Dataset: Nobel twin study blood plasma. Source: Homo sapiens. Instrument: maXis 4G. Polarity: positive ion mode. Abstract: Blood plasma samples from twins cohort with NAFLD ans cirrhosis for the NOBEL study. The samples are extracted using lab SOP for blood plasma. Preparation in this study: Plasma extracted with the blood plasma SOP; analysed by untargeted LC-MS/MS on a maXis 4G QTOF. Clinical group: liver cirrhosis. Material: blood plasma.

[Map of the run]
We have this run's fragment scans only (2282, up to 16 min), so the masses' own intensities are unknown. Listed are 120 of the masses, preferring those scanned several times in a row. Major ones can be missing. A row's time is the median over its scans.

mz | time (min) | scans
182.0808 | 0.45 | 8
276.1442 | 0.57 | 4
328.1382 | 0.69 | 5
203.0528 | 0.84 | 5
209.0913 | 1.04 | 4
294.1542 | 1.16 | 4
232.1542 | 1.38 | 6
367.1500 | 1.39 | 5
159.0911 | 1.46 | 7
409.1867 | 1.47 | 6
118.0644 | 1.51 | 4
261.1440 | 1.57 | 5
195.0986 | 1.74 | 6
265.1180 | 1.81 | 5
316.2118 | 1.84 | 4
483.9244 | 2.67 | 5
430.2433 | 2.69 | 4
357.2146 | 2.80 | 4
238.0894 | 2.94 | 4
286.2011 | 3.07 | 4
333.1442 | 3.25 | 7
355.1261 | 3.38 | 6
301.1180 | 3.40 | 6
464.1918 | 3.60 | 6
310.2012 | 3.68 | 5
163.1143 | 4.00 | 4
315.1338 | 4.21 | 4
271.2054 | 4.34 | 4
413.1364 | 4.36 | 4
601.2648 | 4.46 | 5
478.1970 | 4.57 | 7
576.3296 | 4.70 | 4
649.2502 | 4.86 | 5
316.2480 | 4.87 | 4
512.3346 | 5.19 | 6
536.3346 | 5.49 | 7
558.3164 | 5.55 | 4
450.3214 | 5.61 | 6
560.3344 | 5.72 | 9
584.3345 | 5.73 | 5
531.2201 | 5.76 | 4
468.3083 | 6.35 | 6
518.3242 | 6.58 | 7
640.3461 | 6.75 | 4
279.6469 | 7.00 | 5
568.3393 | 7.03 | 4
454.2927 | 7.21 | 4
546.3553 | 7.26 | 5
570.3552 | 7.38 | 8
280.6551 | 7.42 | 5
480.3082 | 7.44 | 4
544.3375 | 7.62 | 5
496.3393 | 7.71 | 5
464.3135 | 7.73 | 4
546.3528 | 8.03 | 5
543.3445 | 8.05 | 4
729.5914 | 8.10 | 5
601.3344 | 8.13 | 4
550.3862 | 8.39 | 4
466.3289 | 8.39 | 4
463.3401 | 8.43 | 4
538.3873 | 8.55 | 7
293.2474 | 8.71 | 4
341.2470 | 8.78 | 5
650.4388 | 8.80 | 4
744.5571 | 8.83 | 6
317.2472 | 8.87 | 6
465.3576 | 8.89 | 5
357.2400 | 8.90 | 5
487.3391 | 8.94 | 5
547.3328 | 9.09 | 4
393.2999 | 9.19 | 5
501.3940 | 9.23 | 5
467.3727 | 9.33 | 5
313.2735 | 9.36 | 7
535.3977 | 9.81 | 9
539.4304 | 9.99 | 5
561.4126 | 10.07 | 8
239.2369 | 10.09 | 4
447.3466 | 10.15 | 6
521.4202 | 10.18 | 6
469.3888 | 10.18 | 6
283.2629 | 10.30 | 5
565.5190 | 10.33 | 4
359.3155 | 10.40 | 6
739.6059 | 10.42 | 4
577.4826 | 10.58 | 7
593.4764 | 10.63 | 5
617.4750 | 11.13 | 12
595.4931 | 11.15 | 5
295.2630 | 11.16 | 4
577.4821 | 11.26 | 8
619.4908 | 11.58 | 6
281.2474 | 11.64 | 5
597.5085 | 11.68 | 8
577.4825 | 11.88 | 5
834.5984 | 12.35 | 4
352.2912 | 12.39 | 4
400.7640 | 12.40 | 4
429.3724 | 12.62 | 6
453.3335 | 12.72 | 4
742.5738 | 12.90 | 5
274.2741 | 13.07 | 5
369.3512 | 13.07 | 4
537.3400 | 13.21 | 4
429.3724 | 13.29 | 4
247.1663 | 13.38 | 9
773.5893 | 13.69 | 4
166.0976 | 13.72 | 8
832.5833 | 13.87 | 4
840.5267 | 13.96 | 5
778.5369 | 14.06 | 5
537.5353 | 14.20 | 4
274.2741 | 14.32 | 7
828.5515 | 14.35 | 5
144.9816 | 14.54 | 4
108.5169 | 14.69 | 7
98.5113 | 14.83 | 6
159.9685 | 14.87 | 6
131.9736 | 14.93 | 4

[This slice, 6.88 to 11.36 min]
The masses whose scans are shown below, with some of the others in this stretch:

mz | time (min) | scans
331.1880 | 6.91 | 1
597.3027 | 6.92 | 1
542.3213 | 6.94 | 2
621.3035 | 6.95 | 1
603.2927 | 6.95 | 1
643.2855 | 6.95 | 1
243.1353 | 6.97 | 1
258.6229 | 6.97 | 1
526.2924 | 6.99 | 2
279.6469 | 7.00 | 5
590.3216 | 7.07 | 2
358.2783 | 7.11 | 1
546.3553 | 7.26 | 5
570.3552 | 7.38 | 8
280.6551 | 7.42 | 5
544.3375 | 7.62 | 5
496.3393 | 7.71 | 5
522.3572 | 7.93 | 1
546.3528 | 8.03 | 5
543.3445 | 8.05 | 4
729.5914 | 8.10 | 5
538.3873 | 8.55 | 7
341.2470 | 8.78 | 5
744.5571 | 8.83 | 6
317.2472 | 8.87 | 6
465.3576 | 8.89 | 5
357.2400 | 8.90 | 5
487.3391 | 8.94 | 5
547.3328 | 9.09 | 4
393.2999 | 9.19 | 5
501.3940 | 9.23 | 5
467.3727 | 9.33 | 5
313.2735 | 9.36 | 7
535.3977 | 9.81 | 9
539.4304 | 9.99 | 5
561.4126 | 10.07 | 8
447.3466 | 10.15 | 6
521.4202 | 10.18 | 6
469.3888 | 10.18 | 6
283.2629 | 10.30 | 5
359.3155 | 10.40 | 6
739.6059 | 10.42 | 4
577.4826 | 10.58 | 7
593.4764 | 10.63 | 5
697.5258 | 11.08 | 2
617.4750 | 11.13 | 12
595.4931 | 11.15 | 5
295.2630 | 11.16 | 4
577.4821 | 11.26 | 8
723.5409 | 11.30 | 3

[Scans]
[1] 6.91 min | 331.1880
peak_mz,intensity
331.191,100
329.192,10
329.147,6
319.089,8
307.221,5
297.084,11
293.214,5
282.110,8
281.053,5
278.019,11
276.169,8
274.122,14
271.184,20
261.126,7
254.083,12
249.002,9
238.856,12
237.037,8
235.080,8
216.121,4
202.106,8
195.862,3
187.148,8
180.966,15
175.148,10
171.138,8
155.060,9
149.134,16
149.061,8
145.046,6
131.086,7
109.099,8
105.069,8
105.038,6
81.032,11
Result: By mass alone: 171.138 C10H19O2+, 105.069 C8H9+.

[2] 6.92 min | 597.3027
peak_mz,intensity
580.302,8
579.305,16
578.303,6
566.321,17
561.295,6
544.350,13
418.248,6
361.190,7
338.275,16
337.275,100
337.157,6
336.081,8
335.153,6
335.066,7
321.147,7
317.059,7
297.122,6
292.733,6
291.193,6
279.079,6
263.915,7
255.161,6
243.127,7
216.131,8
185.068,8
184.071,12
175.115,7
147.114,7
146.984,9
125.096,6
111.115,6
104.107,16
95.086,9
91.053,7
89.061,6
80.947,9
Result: Ion formula C27H50O12P+; adduct and structure open. This scan alone may not settle the call.

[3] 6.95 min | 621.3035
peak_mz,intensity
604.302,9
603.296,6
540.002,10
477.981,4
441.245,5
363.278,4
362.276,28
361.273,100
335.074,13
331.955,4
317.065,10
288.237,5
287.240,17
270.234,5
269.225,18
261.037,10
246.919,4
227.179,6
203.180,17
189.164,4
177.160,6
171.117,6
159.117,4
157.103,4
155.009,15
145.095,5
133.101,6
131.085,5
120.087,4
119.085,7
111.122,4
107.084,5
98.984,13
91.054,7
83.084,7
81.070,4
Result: Peaks explained: 361.273 C23H37O3+, 269.225 C20H29+, 203.180 C15H23+, 155.009 C3H8O5P+. Probably LPI 20:4, C29H49O12P, as [M+H]+. Confidence 0.85.

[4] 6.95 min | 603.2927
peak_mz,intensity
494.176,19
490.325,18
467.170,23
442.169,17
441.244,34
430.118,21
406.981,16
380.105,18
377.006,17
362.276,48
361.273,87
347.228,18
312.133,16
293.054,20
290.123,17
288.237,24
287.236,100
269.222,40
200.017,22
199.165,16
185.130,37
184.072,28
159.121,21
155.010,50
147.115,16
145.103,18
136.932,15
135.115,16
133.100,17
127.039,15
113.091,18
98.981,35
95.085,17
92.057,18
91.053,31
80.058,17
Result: Tentative composition C34H44NaO8+. This scan alone may not settle the call.

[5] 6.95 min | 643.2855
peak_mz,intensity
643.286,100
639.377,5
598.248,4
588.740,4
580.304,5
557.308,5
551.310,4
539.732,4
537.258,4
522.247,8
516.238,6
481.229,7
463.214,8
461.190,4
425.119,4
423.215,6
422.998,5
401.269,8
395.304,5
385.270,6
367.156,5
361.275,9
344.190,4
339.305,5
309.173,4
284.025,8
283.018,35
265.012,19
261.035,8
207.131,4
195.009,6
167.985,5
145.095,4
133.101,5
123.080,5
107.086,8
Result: Appears at about the same time as scan 3, and together they fit one molecule, C29H49O12P, as [M+H]+ there and [M+Na]+ here. Assigned ions: 481.229 C23H39NaO7P+, 401.269 C25H37O4+, 283.018 C6H13NaO9P+, 107.086 C8H11+. A weak lead: LPI 20:4, C29H49O12P, [M+Na]+. Confidence 0.58.

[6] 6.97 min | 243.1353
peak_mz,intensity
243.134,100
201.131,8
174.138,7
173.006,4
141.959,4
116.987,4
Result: Tentative composition C14H20NaO2+.

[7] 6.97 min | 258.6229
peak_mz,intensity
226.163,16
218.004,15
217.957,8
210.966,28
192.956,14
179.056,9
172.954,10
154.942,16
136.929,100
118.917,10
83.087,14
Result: Reads as inorganic or metal-containing ion. Confidence 0.80.

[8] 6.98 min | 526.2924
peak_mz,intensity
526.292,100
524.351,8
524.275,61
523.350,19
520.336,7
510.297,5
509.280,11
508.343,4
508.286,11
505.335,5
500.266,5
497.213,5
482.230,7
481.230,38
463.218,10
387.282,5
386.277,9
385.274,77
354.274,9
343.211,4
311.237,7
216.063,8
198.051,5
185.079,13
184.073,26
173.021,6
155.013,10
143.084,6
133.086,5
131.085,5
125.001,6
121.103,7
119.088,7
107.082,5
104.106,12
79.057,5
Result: Peaks explained: 385.274 C25H37O3+, 184.073 C5H15NO4P+. Ion formula C27H45NO7P+; adduct and structure open.

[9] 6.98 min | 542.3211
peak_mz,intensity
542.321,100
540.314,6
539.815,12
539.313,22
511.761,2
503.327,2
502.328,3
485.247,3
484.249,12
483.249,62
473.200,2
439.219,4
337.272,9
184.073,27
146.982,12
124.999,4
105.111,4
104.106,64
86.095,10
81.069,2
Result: Probably LPC 18:2, C26H50NO7P, as [M+Na]+. Confidence 0.71.

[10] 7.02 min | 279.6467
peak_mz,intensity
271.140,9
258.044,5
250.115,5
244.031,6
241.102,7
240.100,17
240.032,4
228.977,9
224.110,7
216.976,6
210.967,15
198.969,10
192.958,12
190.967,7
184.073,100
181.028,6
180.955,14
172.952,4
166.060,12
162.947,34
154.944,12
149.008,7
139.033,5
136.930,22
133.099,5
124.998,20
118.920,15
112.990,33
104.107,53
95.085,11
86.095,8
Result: Unassigned.

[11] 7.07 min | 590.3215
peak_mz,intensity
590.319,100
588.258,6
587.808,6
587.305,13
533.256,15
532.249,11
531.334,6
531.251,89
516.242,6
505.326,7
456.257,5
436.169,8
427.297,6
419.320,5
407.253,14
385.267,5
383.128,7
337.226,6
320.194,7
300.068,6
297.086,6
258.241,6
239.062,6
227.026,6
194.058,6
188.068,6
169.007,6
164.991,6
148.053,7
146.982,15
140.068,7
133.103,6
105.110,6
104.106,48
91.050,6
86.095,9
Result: Assigned product ions: 320.194 C13H32NNaO4P+, 164.991 C2H7NaO5P+, 146.982 C2H5NaO4P+, 140.068 C5H11NNaO2+, 104.106 C5H14NO+, 86.095 C5H12N+. Tentative composition C30H50NNaO7P+.

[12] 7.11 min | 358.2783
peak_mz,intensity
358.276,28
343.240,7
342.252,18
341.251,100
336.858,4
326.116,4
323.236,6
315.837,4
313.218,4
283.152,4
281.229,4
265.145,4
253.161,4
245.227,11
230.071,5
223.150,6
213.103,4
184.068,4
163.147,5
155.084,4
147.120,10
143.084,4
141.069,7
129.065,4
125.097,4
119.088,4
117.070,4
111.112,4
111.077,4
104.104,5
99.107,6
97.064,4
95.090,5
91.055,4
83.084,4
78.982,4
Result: Ion formula C20H40NO2S+; adduct and structure open. This scan alone may not settle the call. Confidence 0.94.

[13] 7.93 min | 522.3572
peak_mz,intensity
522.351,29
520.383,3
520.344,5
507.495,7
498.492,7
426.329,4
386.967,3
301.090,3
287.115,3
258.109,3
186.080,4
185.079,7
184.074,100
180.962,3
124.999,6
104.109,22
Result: Tentative composition C26H53NO7P+.

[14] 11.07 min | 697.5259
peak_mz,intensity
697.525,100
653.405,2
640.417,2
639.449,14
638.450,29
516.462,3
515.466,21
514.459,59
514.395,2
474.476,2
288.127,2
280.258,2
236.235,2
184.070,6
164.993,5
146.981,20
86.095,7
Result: Assigned product ions: 638.450 C34H66NNaO6P+, 146.981 C2H5NaO4P+. Lipid SM 32:1;O2 (C37H75N2O6P, [M+Na]+); chains and positions are not fixed. Confidence 0.94.

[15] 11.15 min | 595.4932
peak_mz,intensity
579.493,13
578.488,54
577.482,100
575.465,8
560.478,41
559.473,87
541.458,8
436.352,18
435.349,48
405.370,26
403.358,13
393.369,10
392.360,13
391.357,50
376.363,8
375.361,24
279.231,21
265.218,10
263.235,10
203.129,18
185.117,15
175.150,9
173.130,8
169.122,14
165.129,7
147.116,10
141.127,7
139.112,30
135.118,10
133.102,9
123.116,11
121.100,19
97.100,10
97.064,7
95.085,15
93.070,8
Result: Assigned product ions: 577.482 C36H65O5+, 391.357 C26H47O2+. Ion formula C36H67O6+; adduct and structure open. Confidence 0.91.

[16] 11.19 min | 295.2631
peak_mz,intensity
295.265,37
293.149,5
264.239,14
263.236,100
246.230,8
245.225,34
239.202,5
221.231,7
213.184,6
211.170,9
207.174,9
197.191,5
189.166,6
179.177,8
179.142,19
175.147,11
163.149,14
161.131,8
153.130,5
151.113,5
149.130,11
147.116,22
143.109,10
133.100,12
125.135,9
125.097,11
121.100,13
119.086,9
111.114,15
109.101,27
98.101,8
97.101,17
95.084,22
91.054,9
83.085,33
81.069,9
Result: Assigned product ions: 263.236 C18H31O+, 245.225 C18H29+, 147.116 C11H15+, 109.101 C8H13+, 95.084 C7H11+, 83.085 C6H11+. Ion formula C19H35O2+; adduct and structure open. Confidence 1.00. Class: Fatty Acyls.

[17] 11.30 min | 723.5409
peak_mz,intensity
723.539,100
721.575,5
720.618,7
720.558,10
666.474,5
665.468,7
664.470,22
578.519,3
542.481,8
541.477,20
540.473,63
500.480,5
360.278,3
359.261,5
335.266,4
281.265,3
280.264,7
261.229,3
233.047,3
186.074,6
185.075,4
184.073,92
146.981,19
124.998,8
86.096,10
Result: Assigned ions: 335.266 C18H36N2NaO2+, 146.981 C2H5NaO4P+, 124.998 C4HN2O3+, 86.096 C5H12N+. Ion formula C39H77N2NaO6P+; adduct and structure open. Confidence 0.99. Class: Sphingolipids.

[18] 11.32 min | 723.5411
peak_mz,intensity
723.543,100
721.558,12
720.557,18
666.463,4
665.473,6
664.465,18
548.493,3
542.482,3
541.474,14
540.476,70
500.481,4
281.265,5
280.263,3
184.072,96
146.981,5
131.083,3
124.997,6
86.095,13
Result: Fragment formulas: 664.465 C36H68NNaO6P+, 540.476 C36H62NO2+, 146.981 C2H5NaO4P+, 86.095 C5H12N+. Ion formula C39H77N2NaO6P+; adduct and structure open. Confidence 0.94. Class: Sphingolipids.

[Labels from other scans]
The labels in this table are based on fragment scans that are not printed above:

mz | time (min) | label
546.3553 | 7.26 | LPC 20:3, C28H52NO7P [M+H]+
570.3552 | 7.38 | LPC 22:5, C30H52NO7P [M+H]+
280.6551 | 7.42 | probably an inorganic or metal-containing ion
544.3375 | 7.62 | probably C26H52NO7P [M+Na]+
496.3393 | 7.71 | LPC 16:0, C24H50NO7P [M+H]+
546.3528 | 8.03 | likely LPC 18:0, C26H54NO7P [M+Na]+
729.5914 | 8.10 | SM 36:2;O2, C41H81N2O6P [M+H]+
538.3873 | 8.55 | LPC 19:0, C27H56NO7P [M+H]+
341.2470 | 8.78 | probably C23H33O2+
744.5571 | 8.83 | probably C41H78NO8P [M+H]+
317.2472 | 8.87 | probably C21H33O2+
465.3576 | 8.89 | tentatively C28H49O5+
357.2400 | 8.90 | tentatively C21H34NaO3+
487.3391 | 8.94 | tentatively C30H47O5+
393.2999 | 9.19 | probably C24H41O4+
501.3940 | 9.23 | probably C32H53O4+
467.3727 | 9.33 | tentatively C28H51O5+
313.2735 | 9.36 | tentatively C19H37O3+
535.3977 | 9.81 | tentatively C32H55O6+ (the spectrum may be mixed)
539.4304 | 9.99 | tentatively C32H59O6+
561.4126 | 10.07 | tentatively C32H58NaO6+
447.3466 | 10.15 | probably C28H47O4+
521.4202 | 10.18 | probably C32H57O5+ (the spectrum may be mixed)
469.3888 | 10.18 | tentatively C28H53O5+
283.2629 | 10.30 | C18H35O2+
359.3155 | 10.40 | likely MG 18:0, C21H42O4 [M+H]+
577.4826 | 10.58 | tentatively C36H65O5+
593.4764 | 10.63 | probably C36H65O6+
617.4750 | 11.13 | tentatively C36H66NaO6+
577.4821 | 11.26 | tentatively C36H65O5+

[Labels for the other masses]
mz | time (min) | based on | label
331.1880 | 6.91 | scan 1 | unknown
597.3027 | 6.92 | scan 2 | probably C27H50O12P+
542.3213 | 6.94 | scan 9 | likely LPC 18:2, C26H50NO7P [M+Na]+
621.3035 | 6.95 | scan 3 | likely LPI 20:4, C29H49O12P [M+H]+
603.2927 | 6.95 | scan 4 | tentatively C34H44NaO8+
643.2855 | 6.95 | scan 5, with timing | probably [M+Na]+ of the molecule that gives 621.3035 (likely LPI 20:4)
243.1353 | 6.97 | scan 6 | tentatively C14H20NaO2+
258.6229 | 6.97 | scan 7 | probably an inorganic or metal-containing ion
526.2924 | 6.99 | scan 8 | probably C27H45NO7P+
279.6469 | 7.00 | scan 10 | unknown
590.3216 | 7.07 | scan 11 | tentatively C30H50NNaO7P+
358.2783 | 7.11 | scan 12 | probably C20H40NO2S+
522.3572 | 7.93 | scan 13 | tentatively C26H53NO7P+
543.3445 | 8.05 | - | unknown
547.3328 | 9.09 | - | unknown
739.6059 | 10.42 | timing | probably [2M+Na]+ of the molecule that gives 359.3155 (likely MG 18:0)
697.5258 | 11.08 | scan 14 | SM 32:1;O2, C37H75N2O6P [M+Na]+
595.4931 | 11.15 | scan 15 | C36H67O6+
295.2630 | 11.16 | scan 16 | C19H35O2+
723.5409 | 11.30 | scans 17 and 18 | C39H77N2NaO6P+

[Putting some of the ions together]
- At 6.95 min, 2 masses probably come from one molecule, likely LPI 20:4 (C29H49O12P): 621.3035 [M+H]+ and 643.2855 [M+Na]+.
- At 10.40 min, 2 masses probably come from one molecule, likely MG 18:0 (C21H42O4): 359.3155 [M+H]+ and 739.6059 [2M+Na]+.